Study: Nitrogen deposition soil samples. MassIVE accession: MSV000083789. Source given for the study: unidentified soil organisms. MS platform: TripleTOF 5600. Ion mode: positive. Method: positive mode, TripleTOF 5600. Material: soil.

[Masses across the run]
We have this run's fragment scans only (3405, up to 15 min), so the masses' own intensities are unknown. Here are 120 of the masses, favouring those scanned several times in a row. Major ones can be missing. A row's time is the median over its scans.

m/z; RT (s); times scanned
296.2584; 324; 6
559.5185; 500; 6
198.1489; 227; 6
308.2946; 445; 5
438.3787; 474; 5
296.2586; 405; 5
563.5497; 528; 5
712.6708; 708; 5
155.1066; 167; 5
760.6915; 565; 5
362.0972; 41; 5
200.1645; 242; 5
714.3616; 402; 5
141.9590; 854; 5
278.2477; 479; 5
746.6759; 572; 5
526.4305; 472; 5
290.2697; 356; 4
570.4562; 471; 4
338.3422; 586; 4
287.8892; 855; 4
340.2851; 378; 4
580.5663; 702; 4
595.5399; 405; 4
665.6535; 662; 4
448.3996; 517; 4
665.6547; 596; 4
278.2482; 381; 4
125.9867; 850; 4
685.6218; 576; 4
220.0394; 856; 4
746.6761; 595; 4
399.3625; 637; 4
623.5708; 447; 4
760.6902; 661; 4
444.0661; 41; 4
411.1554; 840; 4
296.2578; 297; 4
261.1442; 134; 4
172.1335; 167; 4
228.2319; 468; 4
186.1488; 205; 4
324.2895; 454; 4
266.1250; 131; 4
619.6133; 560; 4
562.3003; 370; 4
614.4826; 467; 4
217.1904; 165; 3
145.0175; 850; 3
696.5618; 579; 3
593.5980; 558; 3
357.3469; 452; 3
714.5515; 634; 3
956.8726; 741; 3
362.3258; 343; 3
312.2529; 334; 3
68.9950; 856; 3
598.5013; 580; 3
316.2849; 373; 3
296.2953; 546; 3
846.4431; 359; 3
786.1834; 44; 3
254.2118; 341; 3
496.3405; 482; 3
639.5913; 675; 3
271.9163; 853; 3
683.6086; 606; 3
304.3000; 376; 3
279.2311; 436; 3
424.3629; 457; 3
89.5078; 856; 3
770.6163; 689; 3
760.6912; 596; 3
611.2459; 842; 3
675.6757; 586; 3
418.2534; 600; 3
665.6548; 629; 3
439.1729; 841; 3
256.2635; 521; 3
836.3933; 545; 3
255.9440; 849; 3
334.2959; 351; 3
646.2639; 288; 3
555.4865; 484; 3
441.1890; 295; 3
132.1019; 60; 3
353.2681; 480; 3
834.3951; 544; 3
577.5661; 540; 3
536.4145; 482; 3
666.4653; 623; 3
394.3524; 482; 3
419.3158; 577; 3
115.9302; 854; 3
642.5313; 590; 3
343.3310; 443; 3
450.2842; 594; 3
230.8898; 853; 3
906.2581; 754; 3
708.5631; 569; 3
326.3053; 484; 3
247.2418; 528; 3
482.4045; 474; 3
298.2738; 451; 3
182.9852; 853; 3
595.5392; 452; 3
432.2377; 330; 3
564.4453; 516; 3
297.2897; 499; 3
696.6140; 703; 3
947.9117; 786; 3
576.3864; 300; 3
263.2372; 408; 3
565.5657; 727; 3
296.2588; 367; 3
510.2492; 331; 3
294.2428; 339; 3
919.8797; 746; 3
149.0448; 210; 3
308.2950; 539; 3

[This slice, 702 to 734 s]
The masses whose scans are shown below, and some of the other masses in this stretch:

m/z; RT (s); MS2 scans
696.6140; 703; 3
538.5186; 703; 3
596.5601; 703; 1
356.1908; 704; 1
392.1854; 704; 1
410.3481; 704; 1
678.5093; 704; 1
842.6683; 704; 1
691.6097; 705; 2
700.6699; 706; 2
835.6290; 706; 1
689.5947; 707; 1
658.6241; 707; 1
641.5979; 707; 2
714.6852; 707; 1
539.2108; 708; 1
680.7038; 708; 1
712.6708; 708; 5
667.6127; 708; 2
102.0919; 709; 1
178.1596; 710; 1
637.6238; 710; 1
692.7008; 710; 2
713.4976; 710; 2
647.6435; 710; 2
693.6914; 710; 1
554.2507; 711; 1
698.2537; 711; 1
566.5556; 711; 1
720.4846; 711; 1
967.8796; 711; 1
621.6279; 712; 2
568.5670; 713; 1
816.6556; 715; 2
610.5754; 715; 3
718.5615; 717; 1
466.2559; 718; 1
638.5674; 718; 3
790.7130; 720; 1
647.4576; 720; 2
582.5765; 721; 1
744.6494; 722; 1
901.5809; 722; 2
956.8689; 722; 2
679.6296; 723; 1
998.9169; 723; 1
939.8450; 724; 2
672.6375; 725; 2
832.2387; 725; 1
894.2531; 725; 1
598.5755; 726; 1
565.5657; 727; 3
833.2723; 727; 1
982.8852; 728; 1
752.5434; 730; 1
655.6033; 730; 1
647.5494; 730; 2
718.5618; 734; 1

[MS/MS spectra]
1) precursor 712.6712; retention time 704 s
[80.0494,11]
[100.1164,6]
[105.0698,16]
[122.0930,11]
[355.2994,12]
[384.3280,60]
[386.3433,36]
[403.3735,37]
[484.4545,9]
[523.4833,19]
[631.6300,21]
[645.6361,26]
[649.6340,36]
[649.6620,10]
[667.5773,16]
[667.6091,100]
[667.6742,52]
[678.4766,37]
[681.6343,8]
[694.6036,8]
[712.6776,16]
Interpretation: Losses from the precursor: C2H7N to 667.6091. Small ions: 105.0698 C8H9+, 80.0494 C5H6N+. Tentative formulas, best first: C46H86N3O2+ 0.37. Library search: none.

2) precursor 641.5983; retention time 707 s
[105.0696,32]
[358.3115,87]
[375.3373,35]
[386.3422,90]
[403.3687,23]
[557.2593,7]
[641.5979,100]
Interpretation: C42H77N2O2+; most likely C42H76N2O2 as [M+H]+. No structure assigned.
Ranked candidates for C42H76N2O2 [M+H]+: 0.21 CCCCCCCCCCCCCCCCCC(=O)NCc1cccc(CNC(=O)CCCCCCCCCCCCCCC)c1 (in silico); 0.79 not listed
Fragment ions: 641.5979: C42H77N2O2+ precursor; 403.3687: C26H47N2O+; 386.3422: C26H44NO+; 375.3373: C24H43N2O+; 358.3115: C24H40NO+; 105.0696: C8H9+

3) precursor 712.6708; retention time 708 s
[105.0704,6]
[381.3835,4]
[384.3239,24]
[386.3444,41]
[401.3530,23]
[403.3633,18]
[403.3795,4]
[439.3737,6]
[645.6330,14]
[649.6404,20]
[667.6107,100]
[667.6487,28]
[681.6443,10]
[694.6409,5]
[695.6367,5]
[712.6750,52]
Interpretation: Losses from the precursor: CH3NO to 667.6487, C2H7N to 667.6107. Small ions: 105.0704 C8H9+. Tentative formulas, best first: C46H86N3O2+ 0.43. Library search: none.

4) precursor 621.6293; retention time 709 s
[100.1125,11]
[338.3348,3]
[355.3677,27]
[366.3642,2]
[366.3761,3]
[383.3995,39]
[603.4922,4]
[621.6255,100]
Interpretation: C40H81N2O2+; most likely C40H80N2O2 as [M+H]+. No structure assigned. Likely class: Fatty Acyls.
Ranked candidates for C40H80N2O2 [M+H]+: 0.19 CCCCCCCCCCCCCCCCCC(=O)NCCCCCCNC(=O)CCCCCCCCCCCCCCC (in silico); 0.07 N-[(5R)-5-(hexadecanoylamino)hexyl]octadecanamide, CCCCCCCCCCCCCCCCCC(=O)NCCCCC(C)NC(=O)CCCCCCCCCCCCCCC; 0.04 N-[(2R)-6-(hexadecanoylamino)hexan-2-yl]octadecanamide, CCCCCCCCCCCCCCCCCC(=O)NC(C)CCCCNC(=O)CCCCCCCCCCCCCCC; 0.70 not listed
Fragment ions: 621.6255: C40H81N2O2+ precursor; 383.3995: C24H51N2O+; 366.3761: C24H48NO+; 355.3677: C22H47N2O+; 100.1125: C6H14N+

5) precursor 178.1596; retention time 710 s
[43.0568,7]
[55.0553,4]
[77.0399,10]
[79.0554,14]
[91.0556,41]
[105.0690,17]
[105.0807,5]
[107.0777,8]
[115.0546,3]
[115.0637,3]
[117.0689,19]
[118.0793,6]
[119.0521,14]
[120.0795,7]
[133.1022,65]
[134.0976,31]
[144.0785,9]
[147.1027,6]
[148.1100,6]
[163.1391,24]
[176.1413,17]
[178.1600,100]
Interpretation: C12H20N+; most likely C12H19N as [M+H]+. No structure assigned.
Ranked candidates for C12H19N [M+H]+: 0.16 2,6-Diisopropylaniline, CC(C)c1cccc(C(C)C)c1N; 0.06 2,4,6-triethylaniline, CCc1cc(CC)c(N)c(CC)c1; 0.78 not listed
Fragment ions: 178.1600: C12H20N+ precursor; 134.0976: C9H12N+ loss of C3H8; 133.1022: C10H13+ loss of C2H7N; 120.0795: C8H10N+ loss of C4H10; 105.0690: C8H9+ loss of C4H11N; 91.0556: C7H7+ loss of C5H13N; 79.0554: C6H7+ loss of C6H13N; 77.0399: C6H5+; 55.0553: C4H7+

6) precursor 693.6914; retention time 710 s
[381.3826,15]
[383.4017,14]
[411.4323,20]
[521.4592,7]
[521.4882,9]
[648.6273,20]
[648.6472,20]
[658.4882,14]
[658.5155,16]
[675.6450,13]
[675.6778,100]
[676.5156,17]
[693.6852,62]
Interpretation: Losses from the precursor: H2O to 675.6778. Tentative formulas, best first: C44H89N2O3+ 0.75. Top candidate: [M+H]+ of C44H88N2O3. Under C44H89N2O3+: peaks explained: 675.6778 C44H87N2O2+, 648.6273 C42H82NO3+, 521.4882 C34H65O3+, 411.4323 C26H55N2O+, 383.4017 C24H51N2O+, 381.3826 C24H49N2O+. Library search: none.

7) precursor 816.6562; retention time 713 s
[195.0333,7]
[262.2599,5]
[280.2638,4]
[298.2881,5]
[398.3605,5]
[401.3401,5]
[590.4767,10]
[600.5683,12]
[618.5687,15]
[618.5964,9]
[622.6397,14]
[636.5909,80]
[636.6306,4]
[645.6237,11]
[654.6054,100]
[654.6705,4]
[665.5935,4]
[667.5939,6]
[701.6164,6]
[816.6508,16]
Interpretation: Probably HexCer 40:1;O4, C46H89NO10, as [M+H]+.
Fragment ions: 816.6508: C46H90NO10+ precursor; 654.6705: C42H88NO3+; 654.6054: C40H80NO5+; 645.6237: C43H81O3+; 636.6306: C41H82NO3+; 636.5909: C40H78NO4+; 618.5964: C44H76N+; 618.5687: C36H76NO6+; 401.3401: C27H45O2+; 398.3605: C24H48NO3+; 280.2638: C18H34NO+

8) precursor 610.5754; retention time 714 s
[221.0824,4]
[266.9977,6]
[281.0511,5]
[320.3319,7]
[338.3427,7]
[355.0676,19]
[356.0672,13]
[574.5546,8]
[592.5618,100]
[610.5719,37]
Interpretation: C38H76NO4+; most likely C38H75NO4 as [M+H]+. No structure assigned. Likely class: Fatty Acyls.
Fragment ions: 610.5719: C38H76NO4+ precursor; 592.5618: C38H74NO3+ loss of H2O; 574.5546: C38H72NO2+ loss of 2 H2O; 338.3427: C22H44NO+; 320.3319: C22H42N+

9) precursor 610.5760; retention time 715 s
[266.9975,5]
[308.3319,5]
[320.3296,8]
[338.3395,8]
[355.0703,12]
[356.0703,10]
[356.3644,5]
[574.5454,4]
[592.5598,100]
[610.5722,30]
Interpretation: The ion is C38H76NO4+. This scan alone may not settle the call.

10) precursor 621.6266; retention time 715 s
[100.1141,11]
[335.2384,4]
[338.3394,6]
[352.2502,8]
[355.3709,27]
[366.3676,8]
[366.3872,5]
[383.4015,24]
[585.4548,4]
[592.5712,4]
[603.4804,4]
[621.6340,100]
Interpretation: C40H81N2O2+; most likely C40H80N2O2 as [M+H]+. No structure assigned. Likely class: Fatty Acyls.
Ranked candidates for C40H80N2O2 [M+H]+: 0.19 CCCCCCCCCCCCCCCCCC(=O)NCCCCCCNC(=O)CCCCCCCCCCCCCCC (in silico); 0.07 N-[(5R)-5-(hexadecanoylamino)hexyl]octadecanamide, CCCCCCCCCCCCCCCCCC(=O)NCCCCC(C)NC(=O)CCCCCCCCCCCCCCC; 0.04 N-[(2R)-6-(hexadecanoylamino)hexan-2-yl]octadecanamide, CCCCCCCCCCCCCCCCCC(=O)NC(C)CCCCNC(=O)CCCCCCCCCCCCCCC; 0.70 not listed
Fragment ions: 621.6340: C40H81N2O2+ precursor; 383.4015: C24H51N2O+; 355.3709: C22H47N2O+; 338.3394: C22H44NO+

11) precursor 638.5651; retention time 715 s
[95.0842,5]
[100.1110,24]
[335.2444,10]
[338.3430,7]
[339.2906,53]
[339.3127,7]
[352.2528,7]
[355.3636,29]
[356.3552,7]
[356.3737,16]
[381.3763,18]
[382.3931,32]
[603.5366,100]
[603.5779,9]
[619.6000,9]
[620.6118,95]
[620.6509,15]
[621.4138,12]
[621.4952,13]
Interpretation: The ion is C39H76NO5+.

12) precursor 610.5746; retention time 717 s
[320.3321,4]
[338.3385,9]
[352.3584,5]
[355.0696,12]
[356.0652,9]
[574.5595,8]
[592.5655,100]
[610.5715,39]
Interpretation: C38H76NO4+; most likely C38H75NO4 as [M+H]+. No structure assigned. Likely class: Fatty Acyls.
Fragment ions: 610.5715: C38H76NO4+ precursor; 592.5655: C38H74NO3+ loss of H2O; 574.5595: C38H72NO2+ loss of 2 H2O; 352.3584: C23H46NO+; 338.3385: C22H44NO+; 320.3321: C22H42N+

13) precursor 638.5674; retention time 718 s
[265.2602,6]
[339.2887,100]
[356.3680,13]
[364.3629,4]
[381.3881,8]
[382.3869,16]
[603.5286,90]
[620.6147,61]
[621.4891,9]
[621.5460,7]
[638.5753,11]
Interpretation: Best ion formula, uncertain: C39H76NO5+.
Fragment ions: 638.5753: C39H76NO5+ precursor; 621.5460: C39H73O5+ loss of NH3; 603.5286: C39H71O4+ loss of H2O + NH3; 339.2887: C21H39O3+

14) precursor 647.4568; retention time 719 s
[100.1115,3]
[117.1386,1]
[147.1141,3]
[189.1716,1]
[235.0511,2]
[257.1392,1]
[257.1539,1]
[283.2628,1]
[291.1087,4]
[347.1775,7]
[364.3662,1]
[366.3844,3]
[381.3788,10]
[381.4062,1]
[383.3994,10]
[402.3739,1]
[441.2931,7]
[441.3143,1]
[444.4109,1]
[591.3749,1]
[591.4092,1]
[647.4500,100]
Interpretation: Small ions: 117.1386 C6H17N2+, 100.1115 C6H14N+. No confident formula. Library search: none.

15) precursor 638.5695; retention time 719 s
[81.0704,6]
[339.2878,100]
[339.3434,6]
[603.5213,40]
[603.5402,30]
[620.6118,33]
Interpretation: The ion is C39H76NO5+. Likely class: Glycerolipids.
Fragment ions: 603.5402: C39H71O4+ loss of H2O + NH3; 339.2878: C21H39O3+; 81.0704: C6H9+

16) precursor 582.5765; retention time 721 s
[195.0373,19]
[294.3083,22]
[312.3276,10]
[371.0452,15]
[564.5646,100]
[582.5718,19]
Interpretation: Best ion formula, uncertain: C37H76NO3+. This scan alone may not settle the call.

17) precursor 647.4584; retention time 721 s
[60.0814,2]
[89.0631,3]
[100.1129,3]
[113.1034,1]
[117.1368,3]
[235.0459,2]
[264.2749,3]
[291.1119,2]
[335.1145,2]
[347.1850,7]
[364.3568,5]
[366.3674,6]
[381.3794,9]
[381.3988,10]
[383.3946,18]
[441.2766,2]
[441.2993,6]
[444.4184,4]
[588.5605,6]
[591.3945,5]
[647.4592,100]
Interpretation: Best ion formula, uncertain: C42H64O3P+. This spectrum alone may not be enough to confirm it.

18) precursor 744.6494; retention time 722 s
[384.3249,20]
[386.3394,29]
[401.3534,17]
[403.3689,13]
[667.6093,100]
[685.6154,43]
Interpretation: Tentative formulas, best first: C47H86NO5+ 0.45. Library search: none.

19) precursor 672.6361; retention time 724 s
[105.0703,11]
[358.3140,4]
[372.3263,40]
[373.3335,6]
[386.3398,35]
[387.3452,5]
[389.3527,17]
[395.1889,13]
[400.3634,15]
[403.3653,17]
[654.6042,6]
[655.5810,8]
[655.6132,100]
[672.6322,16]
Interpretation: Reads as inorganic or metal-containing ion. This scan alone may not settle the call.

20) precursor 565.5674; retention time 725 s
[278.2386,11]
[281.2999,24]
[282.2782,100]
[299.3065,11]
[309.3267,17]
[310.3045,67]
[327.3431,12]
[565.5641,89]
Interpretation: [M+H]+ of C36H72N2O2; probably N-[2-(hexadecanoylamino)ethyl]octadecanamide, CCCCCCCCCCCCCCCCCC(=O)NCCNC(=O)CCCCCCCCCCCCCCC or a near isomer. Likely class: Fatty Acyls. This scan alone may not settle the call.
Fragment ions: 565.5641: C36H73N2O2+ precursor; 309.3267: C20H41N2+; 299.3065: C18H39N2O+; 282.2782: C18H36NO+

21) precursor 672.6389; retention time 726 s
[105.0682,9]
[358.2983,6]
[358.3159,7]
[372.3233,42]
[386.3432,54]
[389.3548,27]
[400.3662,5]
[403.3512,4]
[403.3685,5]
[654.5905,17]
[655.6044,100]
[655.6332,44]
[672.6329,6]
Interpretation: Reads as inorganic or metal-containing ion.

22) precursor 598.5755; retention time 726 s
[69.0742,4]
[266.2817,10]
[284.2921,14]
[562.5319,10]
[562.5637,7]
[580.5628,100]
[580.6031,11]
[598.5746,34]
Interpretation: C37H76NO4+; most likely C37H75NO4 as [M+H]+. No structure assigned. Likely class: Sphingolipids.
Fragment ions: 598.5746: C37H76NO4+ precursor; 580.5628: C37H74NO3+ loss of H2O; 284.2921: C18H38NO+; 266.2817: C18H36N+

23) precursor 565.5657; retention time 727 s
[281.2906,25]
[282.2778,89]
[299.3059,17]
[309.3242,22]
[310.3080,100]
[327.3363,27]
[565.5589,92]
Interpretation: Tentative formulas, best first: C36H73N2O2+ 0.54. Top candidate: [M+H]+ of C36H72N2O2. Under C36H73N2O2+: fragment formulas: 327.3363 C20H43N2O+, 310.3080 C20H40NO+, 309.3242 C20H41N2+, 299.3059 C18H39N2O+, 282.2778 C18H36NO+. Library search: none.

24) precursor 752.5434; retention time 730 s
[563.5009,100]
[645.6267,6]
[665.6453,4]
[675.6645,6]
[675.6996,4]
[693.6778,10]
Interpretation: PG 33:1, C39H75O10P, [M+NH4]+; phosphatidylglycerol (or its isomer BMP) by its class-specific fragments.
Fragment ions: 563.5009: C36H67O4+

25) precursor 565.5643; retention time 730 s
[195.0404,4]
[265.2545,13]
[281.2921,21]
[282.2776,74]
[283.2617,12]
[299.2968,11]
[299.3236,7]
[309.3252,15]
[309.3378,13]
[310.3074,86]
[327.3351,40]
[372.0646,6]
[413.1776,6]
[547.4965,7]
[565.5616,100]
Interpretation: [M+H]+ of C36H72N2O2; probably N-[2-(hexadecanoylamino)ethyl]octadecanamide, CCCCCCCCCCCCCCCCCC(=O)NCCNC(=O)CCCCCCCCCCCCCCC or a near isomer.
Fragment ions: 565.5616: C36H73N2O2+ precursor; 327.3351: C20H43N2O+; 310.3074: C20H40NO+; 309.3252: C20H41N2+; 299.2968: C19H39O2+; 283.2617: C18H35O2+; 282.2776: C18H36NO+; 265.2545: C18H33O+

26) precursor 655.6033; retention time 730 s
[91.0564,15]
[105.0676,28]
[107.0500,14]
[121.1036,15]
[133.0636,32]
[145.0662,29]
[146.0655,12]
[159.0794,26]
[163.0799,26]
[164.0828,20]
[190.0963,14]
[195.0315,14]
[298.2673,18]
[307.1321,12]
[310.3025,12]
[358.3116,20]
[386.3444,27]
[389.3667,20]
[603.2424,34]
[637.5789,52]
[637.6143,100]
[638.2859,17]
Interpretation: Best ion formula, uncertain: C40H80NO5+. What was isolated is the M+1 isotope of that ion.

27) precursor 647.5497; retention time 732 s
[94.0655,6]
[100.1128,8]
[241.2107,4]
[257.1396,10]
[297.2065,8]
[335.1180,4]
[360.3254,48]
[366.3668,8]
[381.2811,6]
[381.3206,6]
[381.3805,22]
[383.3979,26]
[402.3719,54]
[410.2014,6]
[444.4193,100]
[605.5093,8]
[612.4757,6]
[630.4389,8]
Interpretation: Small ions: 100.1128 C6H14N+, 94.0655 C6H8N+. No confident formula. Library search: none.

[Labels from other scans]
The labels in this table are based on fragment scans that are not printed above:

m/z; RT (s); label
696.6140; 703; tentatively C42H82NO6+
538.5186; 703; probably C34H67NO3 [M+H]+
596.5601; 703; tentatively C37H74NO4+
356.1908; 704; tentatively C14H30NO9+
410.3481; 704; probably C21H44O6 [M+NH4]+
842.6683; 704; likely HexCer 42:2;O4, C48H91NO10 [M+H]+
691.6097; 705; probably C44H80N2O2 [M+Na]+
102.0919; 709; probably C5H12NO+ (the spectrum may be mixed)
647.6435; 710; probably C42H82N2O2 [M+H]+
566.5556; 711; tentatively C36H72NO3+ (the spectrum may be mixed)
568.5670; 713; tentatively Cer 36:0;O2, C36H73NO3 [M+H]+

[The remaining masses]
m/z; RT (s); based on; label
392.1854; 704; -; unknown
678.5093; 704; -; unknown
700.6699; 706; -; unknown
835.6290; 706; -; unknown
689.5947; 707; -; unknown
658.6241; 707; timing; probably [M+NH4]+ of the molecule that gives 641.5979 (C42H76N2O2)
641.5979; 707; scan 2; probably C42H76N2O2 [M+H]+
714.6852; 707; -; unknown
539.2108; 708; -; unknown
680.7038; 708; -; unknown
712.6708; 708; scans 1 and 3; unknown
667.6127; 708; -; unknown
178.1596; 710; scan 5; probably C12H19N [M+H]+
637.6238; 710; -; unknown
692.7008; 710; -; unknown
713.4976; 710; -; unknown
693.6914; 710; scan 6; unknown
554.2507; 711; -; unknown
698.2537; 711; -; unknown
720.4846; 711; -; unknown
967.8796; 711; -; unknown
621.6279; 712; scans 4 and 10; probably C40H80N2O2 [M+H]+
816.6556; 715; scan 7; likely HexCer 40:1;O4, C46H89NO10 [M+H]+
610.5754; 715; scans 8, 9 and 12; probably C38H75NO4 [M+H]+
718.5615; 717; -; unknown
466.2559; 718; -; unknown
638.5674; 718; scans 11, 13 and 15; probably C39H76NO5+
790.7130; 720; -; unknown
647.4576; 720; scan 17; tentatively C42H64O3P+
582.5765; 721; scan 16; tentatively C37H76NO3+
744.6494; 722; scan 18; unknown
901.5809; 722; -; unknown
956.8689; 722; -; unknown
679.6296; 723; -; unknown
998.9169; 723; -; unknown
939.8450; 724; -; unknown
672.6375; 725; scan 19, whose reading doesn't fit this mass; unknown
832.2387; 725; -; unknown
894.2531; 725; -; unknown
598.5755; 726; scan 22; probably C37H75NO4 [M+H]+
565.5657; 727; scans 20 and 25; likely N-[2-(hexadecanoylamino)ethyl]octadecanamide or an isomer, C36H72N2O2 [M+H]+, usually a lab contaminant
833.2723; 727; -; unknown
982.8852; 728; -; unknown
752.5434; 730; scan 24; PG 33:1 or its isomer BMP, C39H75O10P [M+NH4]+
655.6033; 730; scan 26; perhaps an isotope peak of C40H80NO5+
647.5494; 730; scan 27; unknown
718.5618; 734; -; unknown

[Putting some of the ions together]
- At 707 s, 2 masses probably come from one molecule, C42H76N2O2: 641.5979 [M+H]+ and 658.6241 [M+NH4]+.